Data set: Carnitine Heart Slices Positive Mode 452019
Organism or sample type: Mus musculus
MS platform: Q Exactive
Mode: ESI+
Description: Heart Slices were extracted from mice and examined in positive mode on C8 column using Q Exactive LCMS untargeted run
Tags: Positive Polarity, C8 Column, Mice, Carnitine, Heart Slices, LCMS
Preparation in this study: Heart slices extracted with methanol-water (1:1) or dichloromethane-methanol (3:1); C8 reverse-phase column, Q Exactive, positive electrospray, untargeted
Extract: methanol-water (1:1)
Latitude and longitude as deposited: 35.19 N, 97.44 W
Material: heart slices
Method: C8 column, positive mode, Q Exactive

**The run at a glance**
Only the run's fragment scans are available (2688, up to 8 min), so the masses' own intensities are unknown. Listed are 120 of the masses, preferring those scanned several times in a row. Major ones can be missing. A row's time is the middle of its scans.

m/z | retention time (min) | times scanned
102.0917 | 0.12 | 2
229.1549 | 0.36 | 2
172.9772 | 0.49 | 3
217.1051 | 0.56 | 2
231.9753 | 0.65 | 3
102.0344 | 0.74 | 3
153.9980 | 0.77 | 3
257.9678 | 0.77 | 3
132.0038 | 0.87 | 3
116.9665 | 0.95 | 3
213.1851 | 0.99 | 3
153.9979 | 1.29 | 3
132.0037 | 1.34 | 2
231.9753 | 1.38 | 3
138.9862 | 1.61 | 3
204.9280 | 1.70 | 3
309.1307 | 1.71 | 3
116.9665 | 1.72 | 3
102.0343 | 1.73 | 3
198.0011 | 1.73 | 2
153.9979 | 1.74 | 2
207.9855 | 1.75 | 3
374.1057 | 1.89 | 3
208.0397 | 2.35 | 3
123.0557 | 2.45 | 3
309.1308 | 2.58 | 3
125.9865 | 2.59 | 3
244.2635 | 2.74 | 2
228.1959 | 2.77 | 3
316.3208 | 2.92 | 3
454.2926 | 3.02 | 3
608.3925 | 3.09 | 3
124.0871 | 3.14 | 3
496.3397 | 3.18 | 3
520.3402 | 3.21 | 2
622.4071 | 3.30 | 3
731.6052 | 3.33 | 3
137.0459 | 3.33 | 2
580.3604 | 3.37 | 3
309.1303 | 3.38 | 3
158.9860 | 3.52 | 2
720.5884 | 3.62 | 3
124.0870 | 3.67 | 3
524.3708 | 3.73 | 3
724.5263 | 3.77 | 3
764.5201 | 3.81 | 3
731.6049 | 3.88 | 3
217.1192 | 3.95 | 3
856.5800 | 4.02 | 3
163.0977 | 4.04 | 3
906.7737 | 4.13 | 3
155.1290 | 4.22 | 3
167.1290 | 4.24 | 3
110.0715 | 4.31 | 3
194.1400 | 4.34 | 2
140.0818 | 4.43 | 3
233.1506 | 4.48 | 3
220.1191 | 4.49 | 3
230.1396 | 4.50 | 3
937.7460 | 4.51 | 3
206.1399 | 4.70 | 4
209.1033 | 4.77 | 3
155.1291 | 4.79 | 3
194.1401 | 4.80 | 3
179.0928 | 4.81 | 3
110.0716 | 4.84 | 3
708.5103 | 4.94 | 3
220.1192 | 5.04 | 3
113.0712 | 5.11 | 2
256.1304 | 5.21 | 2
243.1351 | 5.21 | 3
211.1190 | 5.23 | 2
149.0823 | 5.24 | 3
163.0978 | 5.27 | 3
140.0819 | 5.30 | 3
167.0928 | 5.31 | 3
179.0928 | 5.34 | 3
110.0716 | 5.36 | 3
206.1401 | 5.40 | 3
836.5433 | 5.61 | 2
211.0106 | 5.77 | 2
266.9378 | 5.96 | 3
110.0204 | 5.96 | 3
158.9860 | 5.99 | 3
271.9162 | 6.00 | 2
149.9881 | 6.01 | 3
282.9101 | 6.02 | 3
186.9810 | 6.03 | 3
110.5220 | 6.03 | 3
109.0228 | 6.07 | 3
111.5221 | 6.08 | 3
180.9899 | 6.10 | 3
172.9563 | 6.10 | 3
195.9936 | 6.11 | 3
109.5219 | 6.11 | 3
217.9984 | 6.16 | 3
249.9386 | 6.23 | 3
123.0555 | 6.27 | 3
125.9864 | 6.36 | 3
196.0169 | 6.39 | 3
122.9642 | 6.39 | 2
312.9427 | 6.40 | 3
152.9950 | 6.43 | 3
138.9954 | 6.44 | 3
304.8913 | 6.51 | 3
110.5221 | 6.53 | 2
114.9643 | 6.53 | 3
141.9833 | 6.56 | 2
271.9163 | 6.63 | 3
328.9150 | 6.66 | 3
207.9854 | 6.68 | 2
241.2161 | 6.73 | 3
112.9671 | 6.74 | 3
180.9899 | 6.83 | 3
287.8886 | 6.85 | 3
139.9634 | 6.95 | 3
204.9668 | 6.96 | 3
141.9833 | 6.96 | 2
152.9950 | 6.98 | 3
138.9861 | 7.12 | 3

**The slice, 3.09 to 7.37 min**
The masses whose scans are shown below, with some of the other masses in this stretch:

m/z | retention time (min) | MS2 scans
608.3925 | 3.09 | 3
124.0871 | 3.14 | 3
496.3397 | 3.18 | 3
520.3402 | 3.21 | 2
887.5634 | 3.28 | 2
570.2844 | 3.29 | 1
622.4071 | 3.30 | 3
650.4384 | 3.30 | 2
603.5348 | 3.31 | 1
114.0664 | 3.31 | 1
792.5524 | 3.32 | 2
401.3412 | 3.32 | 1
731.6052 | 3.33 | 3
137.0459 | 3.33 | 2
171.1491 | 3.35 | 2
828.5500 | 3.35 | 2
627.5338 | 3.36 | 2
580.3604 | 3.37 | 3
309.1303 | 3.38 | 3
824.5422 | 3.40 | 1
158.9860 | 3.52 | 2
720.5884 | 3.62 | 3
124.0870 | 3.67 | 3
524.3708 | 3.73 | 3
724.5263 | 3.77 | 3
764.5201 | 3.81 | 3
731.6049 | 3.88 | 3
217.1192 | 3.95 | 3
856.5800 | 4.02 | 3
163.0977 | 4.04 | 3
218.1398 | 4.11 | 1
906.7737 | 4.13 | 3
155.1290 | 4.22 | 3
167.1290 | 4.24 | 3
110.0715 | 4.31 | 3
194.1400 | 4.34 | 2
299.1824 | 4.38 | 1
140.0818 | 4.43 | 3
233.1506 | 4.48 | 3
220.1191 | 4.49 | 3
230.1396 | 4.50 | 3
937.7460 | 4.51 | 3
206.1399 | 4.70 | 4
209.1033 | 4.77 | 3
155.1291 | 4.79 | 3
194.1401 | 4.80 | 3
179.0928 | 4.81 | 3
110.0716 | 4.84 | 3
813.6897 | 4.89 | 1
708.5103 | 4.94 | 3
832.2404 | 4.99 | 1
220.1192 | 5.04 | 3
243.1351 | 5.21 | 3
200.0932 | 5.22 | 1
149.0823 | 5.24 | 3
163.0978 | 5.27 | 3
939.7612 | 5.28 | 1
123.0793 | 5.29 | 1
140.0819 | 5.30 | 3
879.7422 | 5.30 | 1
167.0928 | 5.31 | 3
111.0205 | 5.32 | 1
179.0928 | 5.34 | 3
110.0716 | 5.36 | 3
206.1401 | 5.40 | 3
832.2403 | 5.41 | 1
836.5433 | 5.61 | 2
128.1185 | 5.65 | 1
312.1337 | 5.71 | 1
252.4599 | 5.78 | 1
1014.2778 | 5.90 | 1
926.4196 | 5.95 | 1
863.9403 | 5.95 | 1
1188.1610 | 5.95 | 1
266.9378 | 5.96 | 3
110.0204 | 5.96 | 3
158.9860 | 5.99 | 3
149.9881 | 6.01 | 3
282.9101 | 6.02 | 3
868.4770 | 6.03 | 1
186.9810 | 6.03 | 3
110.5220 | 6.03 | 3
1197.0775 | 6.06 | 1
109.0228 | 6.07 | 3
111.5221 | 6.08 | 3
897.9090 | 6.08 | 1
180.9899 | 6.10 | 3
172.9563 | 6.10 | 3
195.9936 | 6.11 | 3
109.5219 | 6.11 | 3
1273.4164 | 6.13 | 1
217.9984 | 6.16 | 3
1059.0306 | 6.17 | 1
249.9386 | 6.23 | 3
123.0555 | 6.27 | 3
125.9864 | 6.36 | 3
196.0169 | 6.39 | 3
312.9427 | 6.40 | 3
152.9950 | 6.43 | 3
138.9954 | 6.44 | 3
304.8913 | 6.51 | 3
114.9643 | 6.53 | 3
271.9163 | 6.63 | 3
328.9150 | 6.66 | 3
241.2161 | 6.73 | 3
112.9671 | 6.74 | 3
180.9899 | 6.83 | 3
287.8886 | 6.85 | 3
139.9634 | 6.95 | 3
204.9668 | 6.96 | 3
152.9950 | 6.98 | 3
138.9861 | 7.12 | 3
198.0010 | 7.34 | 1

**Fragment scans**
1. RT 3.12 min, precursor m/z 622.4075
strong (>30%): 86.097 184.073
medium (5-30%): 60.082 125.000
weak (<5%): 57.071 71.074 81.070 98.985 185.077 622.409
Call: Likely the lipid PC 23:1;O (C31H60NO9P, [M+H]+). (p = 0.80).
Peaks: m/z 60.082 C3H10N+ | m/z 86.097 C5H12N+ | m/z 125.000 C2H6O4P+ | m/z 184.073 C5H15NO4P+ | m/z 622.409 C31H61NO9P+ (precursor)

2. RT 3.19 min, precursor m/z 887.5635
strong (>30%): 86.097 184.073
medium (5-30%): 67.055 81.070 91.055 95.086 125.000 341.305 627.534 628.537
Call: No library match. No formula scored well. Low-mass fragments fit 95.086 C7H11+, 91.055 C7H7+, 86.097 C5H12N+, 81.070 C6H9+, 67.055 C5H7+.

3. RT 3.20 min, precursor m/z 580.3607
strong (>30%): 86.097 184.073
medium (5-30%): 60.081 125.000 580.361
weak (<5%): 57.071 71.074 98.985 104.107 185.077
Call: C28H55NO9P+; most likely C28H54NO9P as [M+H]+. No structure assigned. (p = 0.81).
Peaks: m/z 60.081 C3H10N+ | m/z 86.097 C5H12N+ | m/z 125.000 C2H6O4P+ | m/z 184.073 C5H15NO4P+ | m/z 580.361 C28H55NO9P+ (precursor)

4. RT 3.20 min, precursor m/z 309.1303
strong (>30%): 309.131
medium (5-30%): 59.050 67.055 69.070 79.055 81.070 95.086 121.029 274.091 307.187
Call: Tentative composition C14H22NaO6+. This spectrum alone may not be enough to confirm it. (p = 0.53).
Peaks: m/z 59.050 C3H7O+ | m/z 67.055 C5H7+ | m/z 69.070 C5H9+ | m/z 79.055 C6H7+ | m/z 81.070 C6H9+ | m/z 95.086 C7H11+ | m/z 121.029 C7H5O2+ | m/z 309.131 C14H22NaO6+ (precursor)

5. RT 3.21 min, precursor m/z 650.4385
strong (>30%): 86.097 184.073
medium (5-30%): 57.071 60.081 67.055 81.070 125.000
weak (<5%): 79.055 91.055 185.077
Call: A weak lead: PC 25:1;O, C33H65NO9P, [M]+. (p = 0.68).
Peaks: m/z 57.071 C4H9+ | m/z 60.081 C3H10N+ | m/z 67.055 C5H7+ | m/z 79.055 C6H7+ | m/z 81.070 C6H9+ | m/z 86.097 C5H12N+ | m/z 91.055 C7H7+ | m/z 125.000 C2H6O4P+ | m/z 184.073 C5H15NO4P+

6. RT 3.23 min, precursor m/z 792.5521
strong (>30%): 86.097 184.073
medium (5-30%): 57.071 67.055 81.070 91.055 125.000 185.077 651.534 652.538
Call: Tentative composition C45H79NO8P+. (p = 0.85).
Peaks: m/z 57.071 C4H9+ | m/z 67.055 C5H7+ | m/z 81.070 C6H9+ | m/z 86.097 C5H12N+ | m/z 91.055 C7H7+ | m/z 125.000 C2H6O4P+ | m/z 184.073 C5H15NO4P+

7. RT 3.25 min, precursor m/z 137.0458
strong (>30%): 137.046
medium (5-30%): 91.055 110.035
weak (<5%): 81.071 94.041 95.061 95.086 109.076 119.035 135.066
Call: C5H5N4O+; most likely C5H4N4O as [M+H]+. No structure assigned.

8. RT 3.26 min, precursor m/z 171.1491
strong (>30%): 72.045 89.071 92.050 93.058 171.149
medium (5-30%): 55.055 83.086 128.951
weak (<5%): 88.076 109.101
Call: C9H19N2O+; most likely C9H18N2O as [M+H]+. No structure assigned. (p = 0.89).
Chance of each structure for C9H18N2O [M+H]+: 3-Cyclohexyl-1,1-dimethylurea, CN(C)C(=O)NC1CCCCC1: 36% | none of these: 64%
Peaks: m/z 55.055 C4H7+ | m/z 72.045 C3H6NO+ | m/z 83.086 C6H11+ | m/z 88.076 C4H10NO+ | m/z 89.071 C3H9N2O+ | m/z 92.050 C6H6N+ | m/z 93.058 C6H7N+• | m/z 109.101 C8H13+ | m/z 171.149 C9H19N2O+ (precursor)

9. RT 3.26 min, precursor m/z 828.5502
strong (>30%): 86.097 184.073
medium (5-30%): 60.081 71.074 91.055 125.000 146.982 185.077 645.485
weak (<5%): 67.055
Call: Tentative composition C46H80NNaO8P+. (p = 0.85).
Peaks: m/z 60.081 C3H10N+ | m/z 67.055 C5H7+ | m/z 86.097 C5H12N+ | m/z 91.055 C7H7+ | m/z 146.982 C2H5NaO4P+

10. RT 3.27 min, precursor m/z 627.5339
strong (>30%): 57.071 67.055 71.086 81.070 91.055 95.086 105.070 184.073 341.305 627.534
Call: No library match. No formula scored well. Low-mass fragments fit 105.070 C8H9+, 95.086 C7H11+, 91.055 C7H7+, 81.070 C6H9+, 71.086 C5H11+, 67.055 C5H7+, 57.071 C4H9+.

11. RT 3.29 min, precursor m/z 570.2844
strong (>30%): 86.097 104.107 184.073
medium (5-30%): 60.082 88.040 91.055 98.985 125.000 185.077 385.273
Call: A weak lead: LPS 22:6, C28H44NO9P, [M+H]+. This scan alone may not settle the call. (p = 0.67).
Peaks: m/z 60.082 C3H10N+ | m/z 86.097 C5H12N+ | m/z 88.040 C3H6NO2+ | m/z 91.055 C7H7+ | m/z 98.985 H4O4P+ | m/z 104.107 C5H14NO+ | m/z 125.000 C2H6O4P+ | m/z 184.073 C5H15NO4P+

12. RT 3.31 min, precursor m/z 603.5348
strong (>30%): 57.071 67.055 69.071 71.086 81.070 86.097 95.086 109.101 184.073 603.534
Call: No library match. No formula scored well. Low-mass fragments fit 109.101 C8H13+, 95.086 C7H11+, 86.097 C5H12N+, 81.070 C6H9+, 71.086 C5H11+, 69.071 C5H9+, 67.055 C5H7+, 57.071 C4H9+.

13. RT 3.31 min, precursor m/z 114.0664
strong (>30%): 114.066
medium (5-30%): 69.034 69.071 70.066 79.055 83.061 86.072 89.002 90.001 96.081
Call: C4H8N3O+; most likely C4H7N3O as [M+H]+. No structure assigned.

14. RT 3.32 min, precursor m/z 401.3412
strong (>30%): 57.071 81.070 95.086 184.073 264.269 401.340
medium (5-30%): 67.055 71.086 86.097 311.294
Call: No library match. No formula scored well. Low-mass fragments fit 95.086 C7H11+, 86.097 C5H12N+, 81.070 C6H9+, 71.086 C5H11+, 67.055 C5H7+, 57.071 C4H9+.

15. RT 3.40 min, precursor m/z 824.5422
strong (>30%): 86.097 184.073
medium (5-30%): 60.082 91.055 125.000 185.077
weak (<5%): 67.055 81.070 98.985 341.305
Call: Tentative composition C45H79NO10P+.
Peaks: m/z 60.082 C3H10N+ | m/z 67.055 C5H7+ | m/z 81.070 C6H9+ | m/z 86.097 C5H12N+ | m/z 91.055 C7H7+ | m/z 98.985 H4O4P+ | m/z 125.000 C2H6O4P+ | m/z 184.073 C5H15NO4P+ | m/z 341.305 C21H41O3+

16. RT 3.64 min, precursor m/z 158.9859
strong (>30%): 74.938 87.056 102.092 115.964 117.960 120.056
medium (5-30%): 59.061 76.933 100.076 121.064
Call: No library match. No formula scored well.

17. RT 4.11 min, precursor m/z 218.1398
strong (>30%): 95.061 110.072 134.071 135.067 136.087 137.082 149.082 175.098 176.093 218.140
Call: Tentative composition C11H16N5+. This spectrum alone may not be enough to confirm it. (p = 0.67).
Peaks: m/z 95.061 C5H7N2+ | m/z 110.072 C5H8N3+ | m/z 134.071 C7H8N3+ | m/z 135.067 C6H7N4+ | m/z 136.087 C7H10N3+ | m/z 137.082 C6H9N4+ | m/z 149.082 C7H9N4+ | m/z 175.098 C9H11N4+ | m/z 176.093 C8H10N5+ | m/z 218.140 C11H16N5+ (precursor)

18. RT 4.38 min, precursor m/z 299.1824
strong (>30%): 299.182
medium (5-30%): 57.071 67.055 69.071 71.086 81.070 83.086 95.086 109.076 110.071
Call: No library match. Candidate ion formulas, none certain: C12H23N6O3+, score 0.22. Low-mass fragments fit 110.071 C5H8N3+, 95.086 C7H11+, 83.086 C6H11+, 81.070 C6H9+, 71.086 C5H11+, 69.071 C5H9+, 67.055 C5H7+, 57.071 C4H9+.

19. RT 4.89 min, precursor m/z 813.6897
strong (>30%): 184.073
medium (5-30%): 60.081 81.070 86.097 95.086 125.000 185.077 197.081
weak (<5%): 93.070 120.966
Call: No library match. No formula scored well. Low-mass fragments fit 95.086 C7H11+, 86.097 C5H12N+, 81.070 C6H9+, 60.081 C3H10N+.

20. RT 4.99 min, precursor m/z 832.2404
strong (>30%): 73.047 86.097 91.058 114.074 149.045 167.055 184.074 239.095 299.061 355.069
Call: Reads as siloxane background ion. (p = 0.95)

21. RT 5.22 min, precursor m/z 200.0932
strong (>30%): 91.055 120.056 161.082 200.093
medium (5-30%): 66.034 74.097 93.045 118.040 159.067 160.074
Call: Tentative composition C10H10N5+. Another ion of the same compound would help confirm this. (p = 0.64).
Peaks: m/z 66.034 C4H4N+ | m/z 91.055 C7H7+ | m/z 93.045 C5H5N2+ | m/z 118.040 C6H4N3+ | m/z 120.056 C6H6N3+ | m/z 159.067 C8H7N4+ | m/z 160.074 C8H8N4+• | m/z 161.082 C8H9N4+ | m/z 200.093 C10H10N5+ (precursor)

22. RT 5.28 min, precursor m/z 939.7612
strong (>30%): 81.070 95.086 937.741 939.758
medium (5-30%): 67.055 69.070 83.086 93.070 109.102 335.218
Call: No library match. No formula scored well. Low-mass fragments fit 109.102 C8H13+, 95.086 C7H11+, 93.070 C7H9+, 83.086 C6H11+, 81.070 C6H9+, 69.070 C5H9+, 67.055 C5H7+.

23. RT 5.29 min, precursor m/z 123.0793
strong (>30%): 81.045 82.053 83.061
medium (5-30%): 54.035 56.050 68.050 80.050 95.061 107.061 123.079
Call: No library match. No formula scored well. Low-mass fragments fit 107.061 C6H7N2+, 95.061 C5H7N2+, 83.061 C4H7N2+, 81.045 C4H5N2+, 80.050 C5H6N+, 68.050 C4H6N+, 56.050 C3H6N+, 54.035 C3H4N+.

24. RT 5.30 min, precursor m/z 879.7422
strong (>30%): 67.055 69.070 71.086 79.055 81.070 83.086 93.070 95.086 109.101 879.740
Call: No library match. No formula scored well. Low-mass fragments fit 109.101 C8H13+, 95.086 C7H11+, 93.070 C7H9+, 83.086 C6H11+, 81.070 C6H9+, 79.055 C6H7+, 71.086 C5H11+, 69.070 C5H9+, 67.055 C5H7+.

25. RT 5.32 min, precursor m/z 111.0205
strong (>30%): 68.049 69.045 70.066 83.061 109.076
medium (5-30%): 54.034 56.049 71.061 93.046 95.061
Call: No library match. No formula scored well.

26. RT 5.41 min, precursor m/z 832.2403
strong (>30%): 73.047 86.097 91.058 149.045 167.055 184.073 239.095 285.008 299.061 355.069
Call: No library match. No formula scored well. Low-mass fragments fit 86.097 C5H12N+.

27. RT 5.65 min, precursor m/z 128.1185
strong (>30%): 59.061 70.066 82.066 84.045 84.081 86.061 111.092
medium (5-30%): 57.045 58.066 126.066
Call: Composition C6H14N3+; not identified further. (p = 0.99).
Peaks: m/z 57.045 C2H5N2+ | m/z 58.066 C3H8N+ | m/z 59.061 C2H7N2+ | m/z 70.066 C4H8N+ | m/z 82.066 C5H8N+ | m/z 84.081 C5H10N+ | m/z 111.092 C6H11N2+

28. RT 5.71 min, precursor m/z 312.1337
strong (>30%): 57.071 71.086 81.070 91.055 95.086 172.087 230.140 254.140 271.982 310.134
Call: Tentative composition C17H18N3O3+. This spectrum alone may not be enough to confirm it. (p = 0.80).
Peaks: m/z 57.071 C4H9+ | m/z 71.086 C5H11+ | m/z 81.070 C6H9+ | m/z 91.055 C7H7+ | m/z 95.086 C7H11+ | m/z 172.087 C10H10N3+

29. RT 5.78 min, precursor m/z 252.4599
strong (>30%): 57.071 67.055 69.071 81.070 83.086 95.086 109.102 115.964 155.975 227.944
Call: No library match. No formula scored well.

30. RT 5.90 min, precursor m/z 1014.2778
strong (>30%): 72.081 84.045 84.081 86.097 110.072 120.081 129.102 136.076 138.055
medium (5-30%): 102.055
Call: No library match. No formula scored well. Low-mass fragments fit 120.081 C8H10N+, 110.072 C5H8N3+, 102.055 C4H8NO2+, 86.097 C5H12N+, 84.081 C5H10N+, 84.045 C4H6NO+, 72.081 C4H10N+.

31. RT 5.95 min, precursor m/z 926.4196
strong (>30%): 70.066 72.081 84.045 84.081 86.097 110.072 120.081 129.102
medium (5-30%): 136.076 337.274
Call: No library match. No formula scored well. Low-mass fragments fit 120.081 C8H10N+, 110.072 C5H8N3+, 86.097 C5H12N+, 84.081 C5H10N+, 84.045 C4H6NO+, 72.081 C4H10N+, 70.066 C4H8N+.

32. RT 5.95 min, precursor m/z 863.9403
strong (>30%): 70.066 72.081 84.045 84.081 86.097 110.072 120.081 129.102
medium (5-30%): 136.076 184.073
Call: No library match. No formula scored well. Low-mass fragments fit 120.081 C8H10N+, 110.072 C5H8N3+, 86.097 C5H12N+, 84.081 C5H10N+, 84.045 C4H6NO+, 72.081 C4H10N+, 70.066 C4H8N+.

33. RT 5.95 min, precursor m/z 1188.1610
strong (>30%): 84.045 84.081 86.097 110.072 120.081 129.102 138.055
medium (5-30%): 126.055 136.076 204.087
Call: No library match. No formula scored well. Low-mass fragments fit 136.076 C8H10NO+, 129.102 C6H13N2O+, 120.081 C8H10N+, 110.072 C5H8N3+, 86.097 C5H12N+, 84.081 C5H10N+, 84.045 C4H6NO+.

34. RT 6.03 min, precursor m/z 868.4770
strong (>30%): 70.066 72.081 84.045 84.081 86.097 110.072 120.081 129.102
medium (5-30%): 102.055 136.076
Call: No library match. No formula scored well. Low-mass fragments fit 120.081 C8H10N+, 110.072 C5H8N3+, 102.055 C4H8NO2+, 86.097 C5H12N+, 84.081 C5H10N+, 84.045 C4H6NO+, 72.081 C4H10N+, 70.066 C4H8N+.

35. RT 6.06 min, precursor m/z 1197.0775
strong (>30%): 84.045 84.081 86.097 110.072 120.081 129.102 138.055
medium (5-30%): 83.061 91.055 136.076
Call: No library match. No formula scored well. Low-mass fragments fit 120.081 C8H10N+, 110.072 C5H8N3+, 91.055 C7H7+, 86.097 C5H12N+, 84.081 C5H10N+, 84.045 C4H6NO+, 83.061 C4H7N2+.

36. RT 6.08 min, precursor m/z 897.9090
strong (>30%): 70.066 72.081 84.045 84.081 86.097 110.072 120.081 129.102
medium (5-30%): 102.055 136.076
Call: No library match. No formula scored well. Low-mass fragments fit 120.081 C8H10N+, 110.072 C5H8N3+, 102.055 C4H8NO2+, 86.097 C5H12N+, 84.081 C5H10N+, 84.045 C4H6NO+, 72.081 C4H10N+, 70.066 C4H8N+.

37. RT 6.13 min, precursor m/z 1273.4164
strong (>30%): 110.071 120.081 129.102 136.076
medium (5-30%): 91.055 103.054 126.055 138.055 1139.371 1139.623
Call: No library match. No formula scored well. Low-mass fragments fit 129.102 C6H13N2O+, 120.081 C8H10N+, 110.071 C5H8N3+, 103.054 C8H7+, 91.055 C7H7+.

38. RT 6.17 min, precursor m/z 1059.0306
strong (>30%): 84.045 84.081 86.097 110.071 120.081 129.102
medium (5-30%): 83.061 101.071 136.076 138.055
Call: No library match. No formula scored well. Low-mass fragments fit 120.081 C8H10N+, 110.071 C5H8N3+, 101.071 C4H9N2O+, 86.097 C5H12N+, 84.081 C5H10N+, 84.045 C4H6NO+, 83.061 C4H7N2+.

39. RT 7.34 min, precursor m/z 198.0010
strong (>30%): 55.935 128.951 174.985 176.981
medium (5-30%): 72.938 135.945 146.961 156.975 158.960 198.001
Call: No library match. No formula scored well.

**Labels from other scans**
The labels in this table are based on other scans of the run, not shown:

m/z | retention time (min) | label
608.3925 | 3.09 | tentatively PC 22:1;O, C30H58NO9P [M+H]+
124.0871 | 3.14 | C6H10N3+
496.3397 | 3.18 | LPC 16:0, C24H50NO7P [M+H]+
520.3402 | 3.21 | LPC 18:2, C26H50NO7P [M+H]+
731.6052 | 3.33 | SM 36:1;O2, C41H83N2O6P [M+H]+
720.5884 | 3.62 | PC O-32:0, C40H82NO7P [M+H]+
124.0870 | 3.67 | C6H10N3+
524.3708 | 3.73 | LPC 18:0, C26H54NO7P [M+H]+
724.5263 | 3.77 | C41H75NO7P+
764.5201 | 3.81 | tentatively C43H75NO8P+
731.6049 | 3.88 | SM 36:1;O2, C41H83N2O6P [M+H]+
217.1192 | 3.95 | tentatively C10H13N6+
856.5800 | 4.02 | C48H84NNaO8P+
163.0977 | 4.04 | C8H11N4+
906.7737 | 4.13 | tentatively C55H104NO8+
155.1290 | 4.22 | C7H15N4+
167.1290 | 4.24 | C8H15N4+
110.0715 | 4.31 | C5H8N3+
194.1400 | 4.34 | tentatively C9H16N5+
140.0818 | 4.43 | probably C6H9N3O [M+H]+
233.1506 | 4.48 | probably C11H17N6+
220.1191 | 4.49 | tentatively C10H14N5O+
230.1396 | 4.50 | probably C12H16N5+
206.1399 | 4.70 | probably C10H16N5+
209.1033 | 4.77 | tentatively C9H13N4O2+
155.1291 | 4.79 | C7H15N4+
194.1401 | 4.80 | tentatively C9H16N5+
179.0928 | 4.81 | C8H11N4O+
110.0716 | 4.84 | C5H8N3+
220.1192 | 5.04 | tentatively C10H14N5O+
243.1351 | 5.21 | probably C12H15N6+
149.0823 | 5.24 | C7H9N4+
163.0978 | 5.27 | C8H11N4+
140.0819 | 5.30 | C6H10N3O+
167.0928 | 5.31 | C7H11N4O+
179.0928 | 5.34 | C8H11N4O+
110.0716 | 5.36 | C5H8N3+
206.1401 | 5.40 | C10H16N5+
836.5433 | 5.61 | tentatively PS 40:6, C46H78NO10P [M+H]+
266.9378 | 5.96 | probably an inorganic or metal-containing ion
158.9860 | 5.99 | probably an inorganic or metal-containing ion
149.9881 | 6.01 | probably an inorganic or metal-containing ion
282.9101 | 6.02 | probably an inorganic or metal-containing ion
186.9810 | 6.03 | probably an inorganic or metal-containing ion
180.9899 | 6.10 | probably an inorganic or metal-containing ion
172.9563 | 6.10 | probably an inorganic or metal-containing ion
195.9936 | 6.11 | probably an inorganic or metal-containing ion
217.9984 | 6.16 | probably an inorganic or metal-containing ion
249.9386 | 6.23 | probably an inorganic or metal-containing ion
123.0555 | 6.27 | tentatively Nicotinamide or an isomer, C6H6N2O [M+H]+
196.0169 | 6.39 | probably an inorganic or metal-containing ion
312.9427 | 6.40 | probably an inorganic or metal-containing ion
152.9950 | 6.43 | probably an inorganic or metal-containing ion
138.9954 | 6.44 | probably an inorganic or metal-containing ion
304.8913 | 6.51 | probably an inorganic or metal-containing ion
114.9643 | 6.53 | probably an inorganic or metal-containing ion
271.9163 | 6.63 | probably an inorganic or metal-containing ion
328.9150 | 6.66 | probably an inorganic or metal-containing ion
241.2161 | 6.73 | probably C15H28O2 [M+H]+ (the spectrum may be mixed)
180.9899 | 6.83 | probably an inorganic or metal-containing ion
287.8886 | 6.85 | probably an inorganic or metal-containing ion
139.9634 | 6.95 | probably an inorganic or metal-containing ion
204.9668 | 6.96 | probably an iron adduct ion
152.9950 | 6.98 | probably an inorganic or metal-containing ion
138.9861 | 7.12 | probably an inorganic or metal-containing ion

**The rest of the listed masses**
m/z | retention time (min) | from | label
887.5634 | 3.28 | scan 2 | unlabelled
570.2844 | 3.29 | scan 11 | tentatively LPS 22:6, C28H44NO9P [M+H]+
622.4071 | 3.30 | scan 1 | likely PC 23:1;O, C31H60NO9P [M+H]+
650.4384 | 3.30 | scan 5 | tentatively PC 25:1;O, C33H65NO9P [M]+
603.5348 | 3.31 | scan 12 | unlabelled
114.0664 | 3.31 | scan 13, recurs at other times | probably C4H7N3O [M+H]+ (perhaps background, or a peak's tail)
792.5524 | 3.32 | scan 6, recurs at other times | tentatively C45H79NO8P+ (perhaps background, or a peak's tail)
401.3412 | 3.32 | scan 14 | unlabelled
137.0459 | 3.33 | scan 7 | probably C5H4N4O [M+H]+
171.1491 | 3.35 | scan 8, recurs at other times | probably C9H18N2O [M+H]+ (perhaps background, or a peak's tail)
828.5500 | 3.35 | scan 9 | tentatively C46H80NNaO8P+
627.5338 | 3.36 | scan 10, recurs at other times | unlabelled (perhaps background, or a peak's tail)
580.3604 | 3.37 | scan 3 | probably C28H54NO9P [M+H]+
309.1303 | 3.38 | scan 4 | tentatively C14H22NaO6+
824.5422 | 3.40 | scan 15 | tentatively C45H79NO10P+
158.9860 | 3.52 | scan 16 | unlabelled
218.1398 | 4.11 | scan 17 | tentatively C11H16N5+
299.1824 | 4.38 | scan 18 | unlabelled
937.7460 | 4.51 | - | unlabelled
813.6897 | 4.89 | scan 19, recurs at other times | unlabelled (perhaps background, or a peak's tail)
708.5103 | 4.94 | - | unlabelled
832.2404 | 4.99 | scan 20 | probably a siloxane background ion
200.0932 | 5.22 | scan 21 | tentatively C10H10N5+
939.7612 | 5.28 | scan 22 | unlabelled
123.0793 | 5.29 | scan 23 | unlabelled
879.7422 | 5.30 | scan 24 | unlabelled
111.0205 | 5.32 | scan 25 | unlabelled
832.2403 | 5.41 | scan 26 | unlabelled
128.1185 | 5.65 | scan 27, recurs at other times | C6H14N3+ (perhaps background, or a peak's tail)
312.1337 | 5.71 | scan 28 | tentatively C17H18N3O3+
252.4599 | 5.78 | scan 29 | unlabelled
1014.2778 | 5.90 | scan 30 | unlabelled
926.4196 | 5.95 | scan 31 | unlabelled
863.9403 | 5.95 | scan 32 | unlabelled
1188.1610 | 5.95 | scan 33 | unlabelled
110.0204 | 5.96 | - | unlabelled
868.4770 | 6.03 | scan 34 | unlabelled
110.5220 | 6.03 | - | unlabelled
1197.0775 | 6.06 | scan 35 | unlabelled
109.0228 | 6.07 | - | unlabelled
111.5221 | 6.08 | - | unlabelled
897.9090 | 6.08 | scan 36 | unlabelled
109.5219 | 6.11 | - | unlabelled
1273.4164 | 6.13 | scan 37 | unlabelled
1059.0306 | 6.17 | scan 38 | unlabelled
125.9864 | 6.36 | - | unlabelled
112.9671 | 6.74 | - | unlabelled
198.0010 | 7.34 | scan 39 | unlabelled